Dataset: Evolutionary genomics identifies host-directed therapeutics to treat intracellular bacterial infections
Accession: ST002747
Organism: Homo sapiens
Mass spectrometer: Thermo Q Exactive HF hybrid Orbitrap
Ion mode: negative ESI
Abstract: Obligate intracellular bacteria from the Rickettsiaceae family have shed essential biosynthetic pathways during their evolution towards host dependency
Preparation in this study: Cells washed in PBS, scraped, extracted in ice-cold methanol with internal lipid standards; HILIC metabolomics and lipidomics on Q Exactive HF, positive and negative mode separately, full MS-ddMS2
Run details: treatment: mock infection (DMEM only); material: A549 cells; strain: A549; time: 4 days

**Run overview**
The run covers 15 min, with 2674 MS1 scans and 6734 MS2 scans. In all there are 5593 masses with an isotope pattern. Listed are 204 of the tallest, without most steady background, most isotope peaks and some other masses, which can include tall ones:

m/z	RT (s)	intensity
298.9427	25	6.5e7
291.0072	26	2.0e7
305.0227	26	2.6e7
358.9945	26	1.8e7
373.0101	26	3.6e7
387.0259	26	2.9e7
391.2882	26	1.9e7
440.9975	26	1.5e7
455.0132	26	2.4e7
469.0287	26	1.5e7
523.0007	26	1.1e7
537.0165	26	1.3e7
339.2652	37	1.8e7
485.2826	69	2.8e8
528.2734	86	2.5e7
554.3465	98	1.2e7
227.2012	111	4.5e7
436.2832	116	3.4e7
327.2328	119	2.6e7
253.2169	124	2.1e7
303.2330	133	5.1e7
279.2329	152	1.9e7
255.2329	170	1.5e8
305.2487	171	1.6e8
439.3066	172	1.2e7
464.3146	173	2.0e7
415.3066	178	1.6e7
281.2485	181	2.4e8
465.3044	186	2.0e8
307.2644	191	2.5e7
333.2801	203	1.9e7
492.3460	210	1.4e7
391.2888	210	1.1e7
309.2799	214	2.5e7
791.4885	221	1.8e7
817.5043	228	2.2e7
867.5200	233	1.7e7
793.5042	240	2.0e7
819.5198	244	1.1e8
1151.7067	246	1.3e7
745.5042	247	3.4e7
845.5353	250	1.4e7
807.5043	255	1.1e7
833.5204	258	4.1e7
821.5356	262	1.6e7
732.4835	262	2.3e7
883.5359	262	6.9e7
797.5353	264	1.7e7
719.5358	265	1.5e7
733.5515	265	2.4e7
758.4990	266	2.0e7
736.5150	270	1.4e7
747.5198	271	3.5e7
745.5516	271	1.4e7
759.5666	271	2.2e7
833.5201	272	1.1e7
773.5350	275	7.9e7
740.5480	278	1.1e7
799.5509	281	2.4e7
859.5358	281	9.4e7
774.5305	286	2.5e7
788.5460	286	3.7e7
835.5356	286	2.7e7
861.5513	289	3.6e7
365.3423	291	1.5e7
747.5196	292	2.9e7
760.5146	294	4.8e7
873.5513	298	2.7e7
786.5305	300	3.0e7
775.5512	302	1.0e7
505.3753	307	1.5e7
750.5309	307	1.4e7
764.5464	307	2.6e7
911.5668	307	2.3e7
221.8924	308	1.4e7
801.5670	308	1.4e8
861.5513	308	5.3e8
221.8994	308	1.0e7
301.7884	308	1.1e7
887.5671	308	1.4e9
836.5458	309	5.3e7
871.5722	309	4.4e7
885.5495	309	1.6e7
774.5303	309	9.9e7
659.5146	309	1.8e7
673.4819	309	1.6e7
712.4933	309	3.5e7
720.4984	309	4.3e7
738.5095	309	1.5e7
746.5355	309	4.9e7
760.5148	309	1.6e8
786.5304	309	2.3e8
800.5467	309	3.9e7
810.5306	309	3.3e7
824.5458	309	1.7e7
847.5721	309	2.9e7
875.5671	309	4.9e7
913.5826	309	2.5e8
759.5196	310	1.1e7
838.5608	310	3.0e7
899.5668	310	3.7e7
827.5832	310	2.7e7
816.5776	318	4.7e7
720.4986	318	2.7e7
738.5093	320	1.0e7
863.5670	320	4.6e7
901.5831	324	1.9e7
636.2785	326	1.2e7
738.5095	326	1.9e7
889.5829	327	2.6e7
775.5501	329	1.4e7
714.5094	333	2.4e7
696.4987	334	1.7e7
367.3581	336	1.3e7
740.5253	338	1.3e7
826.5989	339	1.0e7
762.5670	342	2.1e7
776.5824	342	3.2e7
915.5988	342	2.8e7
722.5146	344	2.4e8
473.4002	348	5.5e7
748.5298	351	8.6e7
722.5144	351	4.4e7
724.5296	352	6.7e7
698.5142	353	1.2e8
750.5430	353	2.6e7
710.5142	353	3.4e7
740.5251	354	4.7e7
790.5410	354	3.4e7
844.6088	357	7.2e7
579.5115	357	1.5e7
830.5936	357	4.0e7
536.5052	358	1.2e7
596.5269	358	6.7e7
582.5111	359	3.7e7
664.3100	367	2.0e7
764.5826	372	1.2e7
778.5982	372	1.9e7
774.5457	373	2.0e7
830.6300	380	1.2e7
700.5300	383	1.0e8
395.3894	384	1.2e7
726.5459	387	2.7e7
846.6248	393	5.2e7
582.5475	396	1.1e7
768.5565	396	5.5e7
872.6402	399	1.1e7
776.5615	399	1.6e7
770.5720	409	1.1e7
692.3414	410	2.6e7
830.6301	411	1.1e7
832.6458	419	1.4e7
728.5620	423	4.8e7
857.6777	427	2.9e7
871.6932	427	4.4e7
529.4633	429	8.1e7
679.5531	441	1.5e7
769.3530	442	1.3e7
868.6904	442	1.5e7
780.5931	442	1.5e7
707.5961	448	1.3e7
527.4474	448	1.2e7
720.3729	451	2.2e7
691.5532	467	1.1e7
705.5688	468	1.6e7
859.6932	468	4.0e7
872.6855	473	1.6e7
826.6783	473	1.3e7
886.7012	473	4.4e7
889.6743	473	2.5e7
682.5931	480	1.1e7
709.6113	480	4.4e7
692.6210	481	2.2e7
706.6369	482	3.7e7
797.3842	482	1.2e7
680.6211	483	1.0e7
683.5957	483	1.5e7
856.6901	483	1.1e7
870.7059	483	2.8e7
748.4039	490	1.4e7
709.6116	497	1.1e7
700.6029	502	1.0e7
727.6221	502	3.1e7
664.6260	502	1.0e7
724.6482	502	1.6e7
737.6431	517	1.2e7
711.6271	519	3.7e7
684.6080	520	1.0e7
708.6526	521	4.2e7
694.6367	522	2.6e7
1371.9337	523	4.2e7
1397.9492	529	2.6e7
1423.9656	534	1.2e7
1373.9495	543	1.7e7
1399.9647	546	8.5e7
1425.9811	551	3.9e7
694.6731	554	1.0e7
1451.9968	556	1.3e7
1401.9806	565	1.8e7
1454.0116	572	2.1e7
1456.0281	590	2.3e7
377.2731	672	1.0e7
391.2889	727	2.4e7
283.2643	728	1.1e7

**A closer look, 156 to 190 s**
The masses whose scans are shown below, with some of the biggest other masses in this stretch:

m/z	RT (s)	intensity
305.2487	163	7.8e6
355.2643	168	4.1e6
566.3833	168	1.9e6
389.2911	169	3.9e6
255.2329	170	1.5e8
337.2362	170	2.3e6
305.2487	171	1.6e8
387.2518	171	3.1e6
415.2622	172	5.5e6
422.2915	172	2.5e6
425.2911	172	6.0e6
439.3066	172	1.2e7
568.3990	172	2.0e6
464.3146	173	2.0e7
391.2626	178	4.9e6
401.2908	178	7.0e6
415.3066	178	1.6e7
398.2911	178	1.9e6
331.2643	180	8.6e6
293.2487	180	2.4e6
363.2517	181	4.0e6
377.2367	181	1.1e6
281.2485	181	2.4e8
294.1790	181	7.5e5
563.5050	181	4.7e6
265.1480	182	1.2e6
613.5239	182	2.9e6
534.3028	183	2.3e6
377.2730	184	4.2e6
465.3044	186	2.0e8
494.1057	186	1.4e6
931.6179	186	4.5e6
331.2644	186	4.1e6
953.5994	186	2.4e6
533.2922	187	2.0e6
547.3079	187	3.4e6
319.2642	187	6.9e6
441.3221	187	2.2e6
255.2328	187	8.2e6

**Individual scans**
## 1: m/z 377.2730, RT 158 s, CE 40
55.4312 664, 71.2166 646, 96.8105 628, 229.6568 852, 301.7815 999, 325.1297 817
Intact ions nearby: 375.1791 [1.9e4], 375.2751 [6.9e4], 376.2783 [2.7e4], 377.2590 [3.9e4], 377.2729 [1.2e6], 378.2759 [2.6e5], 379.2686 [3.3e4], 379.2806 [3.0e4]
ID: Best ion formula, uncertain: C20H41O4S-. This ion alone may not settle the call. Some main peaks are unassigned, so the spectrum may be mixed.

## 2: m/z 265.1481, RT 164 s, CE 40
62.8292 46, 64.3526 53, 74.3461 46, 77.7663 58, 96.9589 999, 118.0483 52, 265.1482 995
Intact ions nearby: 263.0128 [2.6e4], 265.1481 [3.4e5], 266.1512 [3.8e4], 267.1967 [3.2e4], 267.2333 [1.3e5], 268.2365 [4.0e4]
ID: Ion formula C12H25O4S-; adduct and structure open. This scan alone may not settle the call.

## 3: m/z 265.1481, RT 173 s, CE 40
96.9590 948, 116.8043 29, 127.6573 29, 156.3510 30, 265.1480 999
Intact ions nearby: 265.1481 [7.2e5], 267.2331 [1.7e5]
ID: Ion formula C12H25O4S-; adduct and structure open. This scan alone may not settle the call.

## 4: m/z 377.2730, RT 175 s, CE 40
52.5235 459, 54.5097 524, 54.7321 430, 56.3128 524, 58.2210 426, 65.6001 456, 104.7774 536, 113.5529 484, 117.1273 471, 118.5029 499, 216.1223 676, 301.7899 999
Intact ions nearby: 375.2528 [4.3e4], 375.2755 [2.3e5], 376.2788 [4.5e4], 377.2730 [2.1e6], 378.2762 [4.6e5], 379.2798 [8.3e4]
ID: Best ion formula, uncertain: C20H41O4S-. This ion alone may not settle the call. Some main peaks are unassigned, so the spectrum may be mixed.

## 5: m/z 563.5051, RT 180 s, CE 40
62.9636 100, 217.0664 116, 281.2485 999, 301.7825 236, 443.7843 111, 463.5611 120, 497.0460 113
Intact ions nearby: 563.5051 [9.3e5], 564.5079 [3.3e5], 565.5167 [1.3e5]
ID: Ion formula C36H67O4-; adduct and structure open.
Peak assignments: 281.2485 C18H33O2-

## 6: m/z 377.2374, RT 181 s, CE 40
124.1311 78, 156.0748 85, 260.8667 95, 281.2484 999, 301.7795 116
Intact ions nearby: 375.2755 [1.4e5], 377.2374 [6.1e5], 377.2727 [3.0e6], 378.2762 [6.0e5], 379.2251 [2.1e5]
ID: Best ion formula, uncertain: C19H37O5S-. The spectrum may be mixed.
Possible structures for C19H38O5S [M-H]- (probability): 1-methoxy-1-oxooctadecane-2-sulfonic acid, CCCCCCCCCCCCCCCCC(C(=O)OC)S(=O)(=O)O, p=0.12; none of these, p=0.88
Peak assignments: 281.2484 C18H33O2-

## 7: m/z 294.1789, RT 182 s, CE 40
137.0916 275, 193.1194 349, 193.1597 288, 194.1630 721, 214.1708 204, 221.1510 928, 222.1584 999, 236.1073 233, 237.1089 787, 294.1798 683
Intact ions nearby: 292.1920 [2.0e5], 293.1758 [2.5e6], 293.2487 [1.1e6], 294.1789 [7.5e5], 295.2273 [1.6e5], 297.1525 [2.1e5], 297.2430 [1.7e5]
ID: Best ion formula, uncertain: C17H25O4-. The selected precursor is its M+1 isotope peak.

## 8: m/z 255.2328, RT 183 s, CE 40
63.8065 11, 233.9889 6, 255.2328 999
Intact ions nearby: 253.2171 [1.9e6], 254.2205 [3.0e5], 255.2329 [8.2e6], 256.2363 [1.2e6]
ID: Best ion formula, uncertain: C16H31O2-. This scan alone may not settle the call.

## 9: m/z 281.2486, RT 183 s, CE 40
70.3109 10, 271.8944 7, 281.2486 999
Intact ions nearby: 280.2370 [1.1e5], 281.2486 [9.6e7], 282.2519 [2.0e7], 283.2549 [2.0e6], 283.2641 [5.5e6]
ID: Best ion formula, uncertain: C18H33O2-. Possibly formed in the source.

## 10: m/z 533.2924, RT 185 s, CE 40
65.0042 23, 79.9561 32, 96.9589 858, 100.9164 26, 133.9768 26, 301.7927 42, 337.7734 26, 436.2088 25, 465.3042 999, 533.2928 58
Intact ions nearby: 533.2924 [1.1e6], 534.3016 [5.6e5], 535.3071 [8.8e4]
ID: Likely cholesterol sulfate, CC(C)CCCC(C)C1CCC2C3CC=C4CC(OS(=O)(=O)O)CCC4(C)C3CCC12C or a close isomer (C27H46O4S, [M-H+HCOONa]-). Likely class: Steroids and steroid derivatives. This ion alone may not settle the call.
Peak assignments: 465.3042 C27H45O4S-; 533.2928 precursor

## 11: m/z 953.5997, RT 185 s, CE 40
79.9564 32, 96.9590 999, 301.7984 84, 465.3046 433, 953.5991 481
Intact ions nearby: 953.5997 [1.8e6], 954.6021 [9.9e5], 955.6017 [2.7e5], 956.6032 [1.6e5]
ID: Elutes with scan 10, and the two masses fit one molecule, C27H46O4S, as [M-H+HCOONa]- there and [2M+Na-2H]- here. That would make the ion C54H90NaO8S2-.

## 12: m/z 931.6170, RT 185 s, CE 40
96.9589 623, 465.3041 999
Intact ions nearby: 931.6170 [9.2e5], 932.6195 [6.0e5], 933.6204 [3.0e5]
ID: Comes out with scan 10, and the two masses fit one molecule, C27H46O4S, as [M-H+HCOONa]- there and [2M-H]- here. So this ion is probably C54H91O8S2-.
Peak assignments: 465.3041 C27H45O4S-

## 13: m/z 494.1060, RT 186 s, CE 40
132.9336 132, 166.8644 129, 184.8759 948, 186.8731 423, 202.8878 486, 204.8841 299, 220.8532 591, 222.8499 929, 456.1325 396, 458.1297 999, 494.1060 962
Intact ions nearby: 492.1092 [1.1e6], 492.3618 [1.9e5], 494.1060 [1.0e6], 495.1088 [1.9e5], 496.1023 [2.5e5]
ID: Reads as inorganic or metal-containing ion.

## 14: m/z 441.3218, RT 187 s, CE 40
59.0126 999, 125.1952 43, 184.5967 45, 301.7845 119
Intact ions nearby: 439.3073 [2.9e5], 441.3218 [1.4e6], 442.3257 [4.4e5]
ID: Best ion formula, uncertain: C25H45O6-. This scan alone may not settle the call.

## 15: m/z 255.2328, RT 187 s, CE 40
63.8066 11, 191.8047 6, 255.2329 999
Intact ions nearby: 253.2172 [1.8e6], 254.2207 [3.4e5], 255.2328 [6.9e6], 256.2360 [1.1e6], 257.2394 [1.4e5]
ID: Best ion formula, uncertain: C16H31O2-. This scan alone may not settle the call.

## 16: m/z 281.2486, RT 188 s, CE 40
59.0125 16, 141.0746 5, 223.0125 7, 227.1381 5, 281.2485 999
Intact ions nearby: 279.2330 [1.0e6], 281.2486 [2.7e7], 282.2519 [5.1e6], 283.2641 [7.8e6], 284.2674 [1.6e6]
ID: Ion formula C18H33O2-; adduct and structure open. Possibly formed in the source.

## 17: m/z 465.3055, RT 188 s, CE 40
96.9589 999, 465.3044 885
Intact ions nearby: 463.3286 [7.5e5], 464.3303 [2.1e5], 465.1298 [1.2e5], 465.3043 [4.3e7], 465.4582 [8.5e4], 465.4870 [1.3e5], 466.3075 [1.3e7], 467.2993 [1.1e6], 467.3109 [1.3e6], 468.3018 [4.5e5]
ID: Appears at about the same time as scan 10, and together they fit one molecule, C27H46O4S, as [M-H+HCOONa]- there and [M-H]- here. That would make the ion C27H45O4S-.

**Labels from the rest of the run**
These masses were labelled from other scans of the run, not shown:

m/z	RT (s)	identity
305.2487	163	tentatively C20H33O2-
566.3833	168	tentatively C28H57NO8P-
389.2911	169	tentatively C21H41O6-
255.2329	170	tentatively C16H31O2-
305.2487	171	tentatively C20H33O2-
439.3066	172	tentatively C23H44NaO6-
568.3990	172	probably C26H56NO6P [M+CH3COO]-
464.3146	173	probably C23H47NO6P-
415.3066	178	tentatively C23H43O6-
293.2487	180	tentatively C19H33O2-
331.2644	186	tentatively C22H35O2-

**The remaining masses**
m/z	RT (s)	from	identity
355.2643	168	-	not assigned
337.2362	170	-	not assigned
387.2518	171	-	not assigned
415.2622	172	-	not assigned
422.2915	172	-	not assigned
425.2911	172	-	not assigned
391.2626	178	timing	probably [M+Cl]- of the molecule that gives 415.3066 (tentatively C21H40O4)
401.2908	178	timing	probably [M+HCOO]- of the molecule that gives 415.3066 (tentatively C21H40O4)
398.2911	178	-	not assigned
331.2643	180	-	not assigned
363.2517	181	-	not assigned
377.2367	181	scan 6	tentatively C19H37O5S- (the spectrum may be mixed)
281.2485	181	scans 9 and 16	tentatively C18H33O2-
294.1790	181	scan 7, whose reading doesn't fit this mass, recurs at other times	not assigned (perhaps background, or a peak's tail)
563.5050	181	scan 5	C36H67O4-
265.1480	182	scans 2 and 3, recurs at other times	probably C12H25O4S- (perhaps background, or a peak's tail)
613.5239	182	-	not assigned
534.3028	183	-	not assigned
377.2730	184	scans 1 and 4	tentatively C20H41O4S- (the spectrum may be mixed)
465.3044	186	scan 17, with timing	probably [M-H]- of the molecule that gives 533.2922 (likely cholesterol sulfate or an isomer)
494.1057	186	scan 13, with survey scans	probably an isotope peak of 492.1089
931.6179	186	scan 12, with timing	probably [2M-H]- of the molecule that gives 533.2922 (likely cholesterol sulfate or an isomer)
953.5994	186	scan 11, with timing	probably [2M+Na-2H]- of the molecule that gives 533.2922 (likely cholesterol sulfate or an isomer)
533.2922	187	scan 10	likely cholesterol sulfate or an isomer, C27H46O4S [M-H+HCOONa]-
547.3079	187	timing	probably [M-H+CH3COONa]- of the molecule that gives 533.2922 (likely cholesterol sulfate or an isomer)
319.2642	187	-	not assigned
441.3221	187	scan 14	tentatively C25H45O6-
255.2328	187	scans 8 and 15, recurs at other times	tentatively C16H31O2- (perhaps background, or a peak's tail)

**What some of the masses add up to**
- At 178 s, 3 masses probably come from one molecule, C21H40O4: 415.3066 [M+CH3COO]-, 401.2908 [M+HCOO]- and 391.2626 [M+Cl]-.
- At 187 s, 5 masses probably come from one molecule, likely cholesterol sulfate or an isomer (C27H46O4S): 533.2922 [M-H+HCOONa]-, 465.3044 [M-H]-, 547.3079 [M-H+CH3COONa]-, 931.6179 [2M-H]- and 953.5994 [2M+Na-2H]-.